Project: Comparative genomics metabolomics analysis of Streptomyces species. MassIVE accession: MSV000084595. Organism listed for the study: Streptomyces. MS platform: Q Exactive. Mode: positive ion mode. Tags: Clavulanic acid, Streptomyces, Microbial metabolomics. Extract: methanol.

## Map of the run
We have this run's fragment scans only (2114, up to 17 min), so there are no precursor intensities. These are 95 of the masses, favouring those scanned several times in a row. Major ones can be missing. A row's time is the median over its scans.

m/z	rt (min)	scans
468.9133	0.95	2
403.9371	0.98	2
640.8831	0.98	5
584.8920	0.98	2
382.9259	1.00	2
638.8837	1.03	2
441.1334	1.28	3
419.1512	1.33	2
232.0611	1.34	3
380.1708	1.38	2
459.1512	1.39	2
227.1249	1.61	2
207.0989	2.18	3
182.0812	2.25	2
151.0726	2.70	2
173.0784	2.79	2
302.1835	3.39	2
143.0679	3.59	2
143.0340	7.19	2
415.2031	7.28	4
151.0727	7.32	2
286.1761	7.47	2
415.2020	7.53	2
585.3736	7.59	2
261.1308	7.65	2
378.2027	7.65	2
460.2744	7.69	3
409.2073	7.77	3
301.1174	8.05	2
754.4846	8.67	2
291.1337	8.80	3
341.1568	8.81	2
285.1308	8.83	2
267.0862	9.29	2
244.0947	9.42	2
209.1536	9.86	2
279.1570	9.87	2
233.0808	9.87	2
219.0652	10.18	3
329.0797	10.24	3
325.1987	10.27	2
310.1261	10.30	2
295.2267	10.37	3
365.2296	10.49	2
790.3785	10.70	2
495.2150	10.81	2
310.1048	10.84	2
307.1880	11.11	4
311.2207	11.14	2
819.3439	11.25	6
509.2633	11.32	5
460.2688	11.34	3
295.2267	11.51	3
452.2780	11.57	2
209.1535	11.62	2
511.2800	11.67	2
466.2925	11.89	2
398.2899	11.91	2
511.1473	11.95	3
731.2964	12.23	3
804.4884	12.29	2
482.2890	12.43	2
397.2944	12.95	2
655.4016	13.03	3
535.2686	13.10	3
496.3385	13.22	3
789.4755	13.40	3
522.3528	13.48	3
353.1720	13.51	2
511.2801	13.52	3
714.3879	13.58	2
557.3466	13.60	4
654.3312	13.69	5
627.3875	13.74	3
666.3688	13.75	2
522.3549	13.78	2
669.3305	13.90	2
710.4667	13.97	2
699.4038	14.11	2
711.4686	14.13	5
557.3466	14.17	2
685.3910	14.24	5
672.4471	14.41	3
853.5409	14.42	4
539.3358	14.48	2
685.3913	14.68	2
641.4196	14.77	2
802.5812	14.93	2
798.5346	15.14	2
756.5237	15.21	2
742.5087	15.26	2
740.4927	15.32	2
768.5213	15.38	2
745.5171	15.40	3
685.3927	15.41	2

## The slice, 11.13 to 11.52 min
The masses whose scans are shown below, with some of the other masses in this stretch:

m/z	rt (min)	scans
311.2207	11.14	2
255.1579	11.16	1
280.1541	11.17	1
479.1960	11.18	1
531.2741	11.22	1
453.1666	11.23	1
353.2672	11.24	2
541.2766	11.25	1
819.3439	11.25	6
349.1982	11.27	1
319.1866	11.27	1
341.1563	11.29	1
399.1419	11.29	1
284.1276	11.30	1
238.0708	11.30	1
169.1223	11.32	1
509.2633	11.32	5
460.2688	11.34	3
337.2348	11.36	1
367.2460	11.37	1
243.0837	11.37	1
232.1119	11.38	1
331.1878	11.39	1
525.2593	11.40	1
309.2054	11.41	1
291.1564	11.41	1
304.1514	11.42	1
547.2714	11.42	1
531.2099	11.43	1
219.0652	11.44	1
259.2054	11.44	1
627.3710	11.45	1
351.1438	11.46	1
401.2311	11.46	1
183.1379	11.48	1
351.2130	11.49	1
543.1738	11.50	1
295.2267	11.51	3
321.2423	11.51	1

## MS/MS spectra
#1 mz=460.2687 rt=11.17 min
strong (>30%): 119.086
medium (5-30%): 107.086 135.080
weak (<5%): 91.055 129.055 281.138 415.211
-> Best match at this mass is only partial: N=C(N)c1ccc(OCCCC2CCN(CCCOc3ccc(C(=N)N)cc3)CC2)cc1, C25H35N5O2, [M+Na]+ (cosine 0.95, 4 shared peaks). Formula candidates: C26H38NO6+ 0.79. If C26H38NO6+: peaks explained: 415.211 C24H31O6+, 135.080 C9H11O+, 119.086 C9H11+, 107.086 C8H11+.

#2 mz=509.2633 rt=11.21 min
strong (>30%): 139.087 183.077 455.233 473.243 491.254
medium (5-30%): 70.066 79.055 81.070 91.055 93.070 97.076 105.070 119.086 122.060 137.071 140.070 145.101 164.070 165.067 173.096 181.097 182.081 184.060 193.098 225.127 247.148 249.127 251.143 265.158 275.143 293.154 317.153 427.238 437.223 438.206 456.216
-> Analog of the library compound (CC(=O)C1C(C)CC2C1C=CC1C3CC=CC(=O)NCCCc4[nH]c(O)c(c4O)C(=O)C=CC3CC12); mass difference +15.9949, +O. 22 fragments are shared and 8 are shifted. Likely C29H36N2O6, observed as [M+H]+. The scaffold is a hypothesis.
Peaks:
  70.066 C4H8N+
  91.055 C7H7+
  93.070 C7H9+
  97.076 C5H9N2+
  105.070 C8H9+
  119.086 C9H11+
  122.060 C7H8NO+
  137.071 C7H9N2O+
  139.087 C7H11N2O+
  140.070 C7H10NO2+
  164.070 C9H10NO2+
  165.067 C8H9N2O2+
  173.096 C12H13O+
  181.097 C9H13N2O2+
  183.077 C8H11N2O3+
  184.060 C8H10NO4+
  193.098 C10H13N2O2+
  251.143 C18H19O+
  265.158 C19H21O+
  293.154 C20H21O2+
  455.233 C29H31N2O3+ (3 H2O lost)
  456.216 C29H30NO4+ (2 H2O + NH3 lost)
  473.243 C29H33N2O4+ (2 H2O lost)
  491.254 C29H35N2O5+ (H2O lost)

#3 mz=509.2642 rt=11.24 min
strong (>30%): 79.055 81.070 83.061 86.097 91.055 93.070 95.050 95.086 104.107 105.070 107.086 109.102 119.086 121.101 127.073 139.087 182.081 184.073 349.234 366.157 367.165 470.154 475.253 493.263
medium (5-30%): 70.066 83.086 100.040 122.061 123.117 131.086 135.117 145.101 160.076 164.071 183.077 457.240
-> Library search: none. Formula: undetermined. By mass alone: 160.076 C10H10NO+, 145.101 C11H13+, 139.087 C7H11N2O+, 135.117 C10H15+, 131.086 C10H11+, 123.117 C9H15+, 122.061 C7H8NO+, 121.101 C9H13+, 119.086 C9H11+, 109.102 C8H13+, 107.086 C8H11+, 105.070 C8H9+, 104.107 C5H14NO+, 100.040 C4H6NO2+, 95.086 C7H11+, 95.050 C6H7O+, 93.070 C7H9+, 91.055 C7H7+, 86.097 C5H12N+, 83.086 C6H11+, 83.061 C4H7N2+, 81.070 C6H9+, 79.055 C6H7+, 70.066 C4H8N+. Possible markers: 104.107 (choline), 91.055 (benzyl or tropylium), 70.066 (proline immonium).

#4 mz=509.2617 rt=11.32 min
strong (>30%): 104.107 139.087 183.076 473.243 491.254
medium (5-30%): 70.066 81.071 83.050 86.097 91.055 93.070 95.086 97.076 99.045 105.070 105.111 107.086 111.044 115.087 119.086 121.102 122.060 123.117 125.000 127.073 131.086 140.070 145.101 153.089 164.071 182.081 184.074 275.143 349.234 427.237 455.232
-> C29H37N2O6+; most likely C29H36N2O6 as [M+H]+. No structure assigned.
Peaks:
  70.066 C4H8N+
  81.071 C6H9+
  83.050 C5H7O+
  86.097 C5H12N+
  91.055 C7H7+
  93.070 C7H9+
  95.086 C7H11+
  97.076 C5H9N2+
  99.045 C5H7O2+
  104.107 C5H14NO+
  105.070 C8H9+
  107.086 C8H11+
  111.044 C6H7O2+
  115.087 C5H11N2O+
  119.086 C9H11+
  121.102 C9H13+
  122.060 C7H8NO+
  123.117 C9H15+
  131.086 C10H11+
  139.087 C7H11N2O+
  140.070 C7H10NO2+
  145.101 C11H13+
  164.071 C9H10NO2+
  182.081 C9H12NO3+
  183.076 C8H11N2O3+
  275.143 C20H19O+
  455.232 C26H33NO6+•
  473.243 C29H33N2O4+ (2 H2O lost)
  491.254 C29H35N2O5+ (H2O lost)

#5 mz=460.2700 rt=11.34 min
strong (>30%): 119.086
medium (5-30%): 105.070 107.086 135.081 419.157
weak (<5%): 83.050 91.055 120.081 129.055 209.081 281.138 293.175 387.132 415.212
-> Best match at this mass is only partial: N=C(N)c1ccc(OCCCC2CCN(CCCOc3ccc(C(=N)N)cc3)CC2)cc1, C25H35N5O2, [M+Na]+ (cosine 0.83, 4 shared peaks). Formula candidates: C26H38NO6+ 0.66. If C26H38NO6+: fragment formulas: 135.081 C9H11O+, 119.086 C9H11+, 107.086 C8H11+, 105.070 C8H9+, 91.055 C7H7+.

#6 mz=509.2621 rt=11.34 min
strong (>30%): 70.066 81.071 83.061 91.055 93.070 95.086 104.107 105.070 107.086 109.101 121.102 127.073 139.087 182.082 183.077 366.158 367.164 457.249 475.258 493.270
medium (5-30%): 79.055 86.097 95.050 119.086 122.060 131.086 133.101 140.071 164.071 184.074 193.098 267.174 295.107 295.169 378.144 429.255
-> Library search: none. Formula: undetermined. By mass alone: 140.071 C7H10NO2+, 139.087 C7H11N2O+, 133.101 C10H13+, 131.086 C10H11+, 122.060 C7H8NO+, 121.102 C9H13+, 119.086 C9H11+, 109.101 C8H13+, 107.086 C8H11+, 105.070 C8H9+, 104.107 C5H14NO+, 95.086 C7H11+, 95.050 C6H7O+, 93.070 C7H9+, 91.055 C7H7+, 86.097 C5H12N+, 83.061 C4H7N2+, 81.071 C6H9+, 79.055 C6H7+, 70.066 C4H8N+. Possible markers: 104.107 (choline), 91.055 (benzyl or tropylium), 70.066 (proline immonium).

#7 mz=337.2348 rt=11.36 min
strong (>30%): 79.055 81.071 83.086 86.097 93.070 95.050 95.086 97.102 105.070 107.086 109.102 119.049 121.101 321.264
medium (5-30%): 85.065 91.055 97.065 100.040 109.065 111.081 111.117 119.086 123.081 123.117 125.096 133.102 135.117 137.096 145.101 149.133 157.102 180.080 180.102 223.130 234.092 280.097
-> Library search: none. Formula: undetermined. By mass alone: 137.096 C9H13O+, 135.117 C10H15+, 133.102 C10H13+, 125.096 C8H13O+, 123.117 C9H15+, 123.081 C8H11O+, 121.101 C9H13+, 119.086 C9H11+, 111.117 C8H15+, 111.081 C7H11O+, 109.102 C8H13+, 109.065 C7H9O+, 107.086 C8H11+, 105.070 C8H9+, 100.040 C4H6NO2+, 97.102 C7H13+, 97.065 C6H9O+, 95.086 C7H11+, 95.050 C6H7O+, 93.070 C7H9+, 91.055 C7H7+, 86.097 C5H12N+, 85.065 C5H9O+, 83.086 C6H11+, 81.071 C6H9+, 79.055 C6H7+. Possible markers: 91.055 (benzyl or tropylium), 86.097 (leucine or isoleucine immonium).

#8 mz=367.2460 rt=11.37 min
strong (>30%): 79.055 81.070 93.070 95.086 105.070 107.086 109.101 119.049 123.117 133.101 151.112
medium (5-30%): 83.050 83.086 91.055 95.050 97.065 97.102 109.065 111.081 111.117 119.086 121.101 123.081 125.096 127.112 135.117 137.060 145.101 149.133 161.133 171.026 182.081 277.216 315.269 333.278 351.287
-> Ion formula C21H35O5+; adduct and structure open.
Peaks:
  79.055 C6H7+
  81.070 C6H9+
  83.050 C5H7O+
  83.086 C6H11+
  91.055 C7H7+
  93.070 C7H9+
  95.050 C6H7O+
  95.086 C7H11+
  97.065 C6H9O+
  97.102 C7H13+
  105.070 C8H9+
  107.086 C8H11+
  109.065 C7H9O+
  109.101 C8H13+
  111.081 C7H11O+
  111.117 C8H15+
  119.049 C8H7O+
  119.086 C9H11+
  121.101 C9H13+
  123.081 C8H11O+
  123.117 C9H15+
  125.096 C8H13O+
  127.112 C8H15O+
  133.101 C10H13+
  135.117 C10H15+
  137.060 C8H9O2+
  145.101 C11H13+
  149.133 C11H17+
  151.112 C10H15O+
  161.133 C12H17+
  277.216 C18H29O2+ (C3H6O3 lost)

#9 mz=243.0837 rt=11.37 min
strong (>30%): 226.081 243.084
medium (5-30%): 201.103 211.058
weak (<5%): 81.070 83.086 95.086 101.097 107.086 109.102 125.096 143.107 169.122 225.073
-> C15H15OS+; most likely C15H14OS as [M+H]+. No structure assigned.
Structure candidates for C15H14OS [M+H]+, most likely first:
  9,9-dimethylthioxanthene 10-oxide, CC1(C)c2ccccc2S(=O)c2ccccc21: 0.10
  2,7-dimethyl-9H-thioxanthene 10-oxide, Cc1ccc2c(c1)Cc1cc(C)ccc1S2=O: 0.07
  2-ethyl-8-methyldibenzothiophene 5-oxide, CCc1ccc2c(c1)-c1cc(C)ccc1S2=O: 0.04
  1,2-dimethyl-9H-thioxanthene 10-oxide, Cc1ccc2c(c1C)Cc1ccccc1S2=O: 0.04
  none of these: 0.75
Peaks:
  211.058 C14H11S+ (CH4O lost)
  226.081 C15H14S+•
  243.084 C15H15OS+ precursor

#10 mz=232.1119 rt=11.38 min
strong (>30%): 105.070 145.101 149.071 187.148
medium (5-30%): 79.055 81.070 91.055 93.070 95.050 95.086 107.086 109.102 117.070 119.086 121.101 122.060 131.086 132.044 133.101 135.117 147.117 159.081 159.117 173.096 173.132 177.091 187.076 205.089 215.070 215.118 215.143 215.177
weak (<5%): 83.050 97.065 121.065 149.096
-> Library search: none. Formula: undetermined. By mass alone: 121.101 C9H13+, 117.070 C9H9+, 109.102 C8H13+, 107.086 C8H11+, 105.070 C8H9+, 95.086 C7H11+, 95.050 C6H7O+, 93.070 C7H9+, 91.055 C7H7+, 81.070 C6H9+, 79.055 C6H7+.

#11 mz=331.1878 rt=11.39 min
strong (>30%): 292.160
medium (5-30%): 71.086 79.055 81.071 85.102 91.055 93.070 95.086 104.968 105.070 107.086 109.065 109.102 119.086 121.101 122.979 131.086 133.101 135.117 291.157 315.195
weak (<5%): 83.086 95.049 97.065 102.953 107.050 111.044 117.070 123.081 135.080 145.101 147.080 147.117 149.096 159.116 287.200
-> Ion formula C18H28NaO4+; adduct and structure open. This ion alone may not settle the call. Some main peaks are unassigned, so the spectrum may be mixed.

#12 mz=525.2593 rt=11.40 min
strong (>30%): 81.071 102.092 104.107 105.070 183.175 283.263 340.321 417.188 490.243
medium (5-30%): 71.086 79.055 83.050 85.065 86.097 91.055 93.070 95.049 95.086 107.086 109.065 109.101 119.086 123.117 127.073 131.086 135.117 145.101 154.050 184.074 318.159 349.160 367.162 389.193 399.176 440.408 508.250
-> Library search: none. Formula: undetermined. By mass alone: 154.050 C7H8NO3+, 145.101 C11H13+, 135.117 C10H15+, 131.086 C10H11+, 123.117 C9H15+, 119.086 C9H11+, 109.101 C8H13+, 109.065 C7H9O+, 107.086 C8H11+, 105.070 C8H9+, 104.107 C5H14NO+, 102.092 C5H12NO+, 95.086 C7H11+, 95.049 C6H7O+, 93.070 C7H9+, 91.055 C7H7+, 86.097 C5H12N+, 85.065 C5H9O+, 83.050 C5H7O+, 81.071 C6H9+, 79.055 C6H7+, 71.086 C5H11+. Possible markers: 104.107 (choline), 91.055 (benzyl or tropylium).

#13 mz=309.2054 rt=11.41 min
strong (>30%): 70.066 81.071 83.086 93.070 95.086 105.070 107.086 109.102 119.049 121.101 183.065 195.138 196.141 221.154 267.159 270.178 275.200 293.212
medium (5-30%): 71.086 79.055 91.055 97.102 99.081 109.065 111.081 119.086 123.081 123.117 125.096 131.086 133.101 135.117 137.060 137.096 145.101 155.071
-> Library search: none. Formula: undetermined. Neutral losses: C3H6 to 267.159. By mass alone: 155.071 C8H11O3+, 145.101 C11H13+, 137.096 C9H13O+, 135.117 C10H15+, 133.101 C10H13+, 131.086 C10H11+, 125.096 C8H13O+, 123.117 C9H15+, 123.081 C8H11O+, 121.101 C9H13+, 119.086 C9H11+, 111.081 C7H11O+, 109.102 C8H13+, 109.065 C7H9O+, 107.086 C8H11+, 105.070 C8H9+, 99.081 C6H11O+, 97.102 C7H13+, 95.086 C7H11+, 93.070 C7H9+, 91.055 C7H7+, 83.086 C6H11+, 81.071 C6H9+, 79.055 C6H7+, 70.066 C4H8N+. Possible markers: 91.055 (benzyl or tropylium), 70.066 (proline immonium).

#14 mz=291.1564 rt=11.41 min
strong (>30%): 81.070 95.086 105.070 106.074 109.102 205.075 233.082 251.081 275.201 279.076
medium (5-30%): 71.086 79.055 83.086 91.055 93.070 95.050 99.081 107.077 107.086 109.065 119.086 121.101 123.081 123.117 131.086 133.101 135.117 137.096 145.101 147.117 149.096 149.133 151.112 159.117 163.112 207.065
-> C15H24NaO4+; most likely C15H24O4 as [M+Na]+. No structure assigned. A better scan would help confirm this.
Peaks:
  71.086 C5H11+
  79.055 C6H7+
  81.070 C6H9+
  83.086 C6H11+
  91.055 C7H7+
  93.070 C7H9+ (C8H15NaO4 lost)
  95.050 C6H7O+ (C9H17NaO3 lost)
  95.086 C7H11+ (C8H13NaO4 lost)
  99.081 C6H11O+ (C9H13NaO3 lost)
  105.070 C8H9+ (C7H15NaO4 lost)
  107.086 C8H11+ (C7H13NaO4 lost)
  109.065 C7H9O+ (C8H15NaO3 lost)
  109.102 C8H13+ (C7H11NaO4 lost)
  119.086 C9H11+ (C6H13NaO4 lost)
  121.101 C9H13+ (C6H11NaO4 lost)
  123.081 C8H11O+ (C7H13NaO3 lost)
  123.117 C9H15+ (C6H9NaO4 lost)
  131.086 C10H11+
  133.101 C10H13+ (C5H11NaO4 lost)
  135.117 C10H15+ (C5H9NaO4 lost)
  137.096 C9H13O+ (C6H11NaO3 lost)
  145.101 C11H13+
  147.117 C11H15+ (C4H9NaO4 lost)
  149.096 C10H13O+ (C5H11NaO3 lost)
  149.133 C11H17+ (C4H7NaO4 lost)
  151.112 C10H15O+ (C5H9NaO3 lost)
  159.117 C12H15+
  163.112 C11H15O+ (C4H9NaO3 lost)

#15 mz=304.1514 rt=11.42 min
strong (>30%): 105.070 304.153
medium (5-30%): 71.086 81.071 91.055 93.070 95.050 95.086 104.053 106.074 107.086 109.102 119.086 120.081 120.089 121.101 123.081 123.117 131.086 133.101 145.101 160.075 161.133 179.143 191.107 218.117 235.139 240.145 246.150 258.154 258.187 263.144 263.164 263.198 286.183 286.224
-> Tentative composition C15H23NNaO4+. This ion alone may not settle the call.
Peaks:
  71.086 C5H11+
  81.071 C6H9+
  91.055 C7H7+
  93.070 C7H9+
  95.050 C6H7O+
  95.086 C7H11+
  105.070 C8H9+ (C7H14NNaO4 lost)
  107.086 C8H11+ (C7H12NNaO4 lost)
  109.102 C8H13+ (C7H10NNaO4 lost)
  119.086 C9H11+ (C6H12NNaO4 lost)
  120.081 C8H10N+ (C7H13NaO4 lost)
  121.101 C9H13+ (C6H10NNaO4 lost)
  123.081 C8H11O+ (C7H12NNaO3 lost)
  123.117 C9H15+ (C6H8NNaO4 lost)
  131.086 C10H11+ (C5H12NNaO4 lost)
  133.101 C10H13+ (C5H10NNaO4 lost)
  145.101 C11H13+ (C4H10NNaO4 lost)
  160.075 C10H10NO+
  161.133 C12H17+ (C3H6NNaO4 lost)
  179.143 C12H19O+ (C3H4NNaO3 lost)
  191.107 C12H15O2+ (C3H8NNaO2 lost)
  246.150 C15H20NO2+
  304.153 C15H23NNaO4+ precursor

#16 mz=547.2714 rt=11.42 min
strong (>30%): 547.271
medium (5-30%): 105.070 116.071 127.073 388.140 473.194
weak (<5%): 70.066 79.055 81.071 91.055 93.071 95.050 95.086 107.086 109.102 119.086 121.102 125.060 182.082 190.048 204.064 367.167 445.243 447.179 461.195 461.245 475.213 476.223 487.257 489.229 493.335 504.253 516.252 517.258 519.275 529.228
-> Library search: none. Formula: undetermined. By mass alone: 125.060 C7H9O2+, 121.102 C9H13+, 119.086 C9H11+, 116.071 C5H10NO2+, 109.102 C8H13+, 107.086 C8H11+, 105.070 C8H9+, 95.086 C7H11+, 95.050 C6H7O+, 93.071 C7H9+, 91.055 C7H7+, 79.055 C6H7+. Possible markers: 91.055 (benzyl or tropylium).

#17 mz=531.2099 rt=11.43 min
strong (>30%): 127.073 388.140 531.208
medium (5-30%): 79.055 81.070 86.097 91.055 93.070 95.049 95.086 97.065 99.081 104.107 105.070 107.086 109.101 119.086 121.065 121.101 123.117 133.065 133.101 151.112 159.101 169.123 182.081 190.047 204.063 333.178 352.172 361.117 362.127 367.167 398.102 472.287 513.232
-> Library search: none. Formula: undetermined. By mass alone: 169.123 C10H17O2+, 151.112 C10H15O+, 133.101 C10H13+, 133.065 C9H9O+, 123.117 C9H15+, 121.101 C9H13+, 121.065 C8H9O+, 119.086 C9H11+, 109.101 C8H13+, 107.086 C8H11+, 105.070 C8H9+, 104.107 C5H14NO+, 99.081 C6H11O+, 97.065 C6H9O+, 95.086 C7H11+, 95.049 C6H7O+, 93.070 C7H9+, 91.055 C7H7+, 86.097 C5H12N+, 81.070 C6H9+, 79.055 C6H7+. Possible markers: 104.107 (choline).

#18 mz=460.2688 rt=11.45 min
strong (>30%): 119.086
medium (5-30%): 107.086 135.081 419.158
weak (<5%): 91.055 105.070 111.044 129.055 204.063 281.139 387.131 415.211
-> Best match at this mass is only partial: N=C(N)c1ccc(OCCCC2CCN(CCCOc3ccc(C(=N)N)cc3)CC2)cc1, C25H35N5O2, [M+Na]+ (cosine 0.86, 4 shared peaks). Formula candidates: C26H38NO6+ 0.64. If C26H38NO6+: assigned product ions: 135.081 C9H11O+, 119.086 C9H11+, 107.086 C8H11+.

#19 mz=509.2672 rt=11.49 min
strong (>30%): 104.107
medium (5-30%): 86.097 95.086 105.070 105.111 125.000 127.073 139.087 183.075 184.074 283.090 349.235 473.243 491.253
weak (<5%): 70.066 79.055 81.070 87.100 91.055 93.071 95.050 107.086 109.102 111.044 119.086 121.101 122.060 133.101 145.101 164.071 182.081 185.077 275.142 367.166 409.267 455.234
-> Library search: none. Formula: undetermined. By mass alone: 139.087 C7H11N2O+, 105.070 C8H9+, 104.107 C5H14NO+, 95.086 C7H11+, 86.097 C5H12N+. Possible markers: 104.107 (choline).

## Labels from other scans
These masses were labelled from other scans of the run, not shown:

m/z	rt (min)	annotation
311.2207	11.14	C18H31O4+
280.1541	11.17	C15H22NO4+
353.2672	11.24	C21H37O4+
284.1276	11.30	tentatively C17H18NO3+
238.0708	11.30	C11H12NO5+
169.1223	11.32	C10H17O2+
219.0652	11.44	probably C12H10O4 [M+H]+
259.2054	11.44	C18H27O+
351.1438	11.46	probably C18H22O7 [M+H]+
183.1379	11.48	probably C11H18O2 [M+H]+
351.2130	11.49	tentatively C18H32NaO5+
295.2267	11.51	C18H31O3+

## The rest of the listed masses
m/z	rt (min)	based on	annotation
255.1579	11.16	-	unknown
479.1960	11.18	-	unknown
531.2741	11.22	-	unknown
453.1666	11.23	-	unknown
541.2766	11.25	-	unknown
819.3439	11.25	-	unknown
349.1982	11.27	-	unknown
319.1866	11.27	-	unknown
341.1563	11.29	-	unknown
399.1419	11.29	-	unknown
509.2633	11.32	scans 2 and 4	probably C29H36N2O6 [M+H]+
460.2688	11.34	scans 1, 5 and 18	unknown
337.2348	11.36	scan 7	unknown
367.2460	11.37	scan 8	C21H35O5+
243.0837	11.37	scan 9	probably C15H14OS [M+H]+
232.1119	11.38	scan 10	unknown
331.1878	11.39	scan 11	probably C18H28NaO4+ (the spectrum may be mixed)
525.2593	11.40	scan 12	unknown
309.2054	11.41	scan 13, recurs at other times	unknown (perhaps background, or a peak's tail)
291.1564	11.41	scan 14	probably C15H24O4 [M+Na]+
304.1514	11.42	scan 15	tentatively C15H23NNaO4+
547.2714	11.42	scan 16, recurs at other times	unknown (perhaps background, or a peak's tail)
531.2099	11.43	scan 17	unknown
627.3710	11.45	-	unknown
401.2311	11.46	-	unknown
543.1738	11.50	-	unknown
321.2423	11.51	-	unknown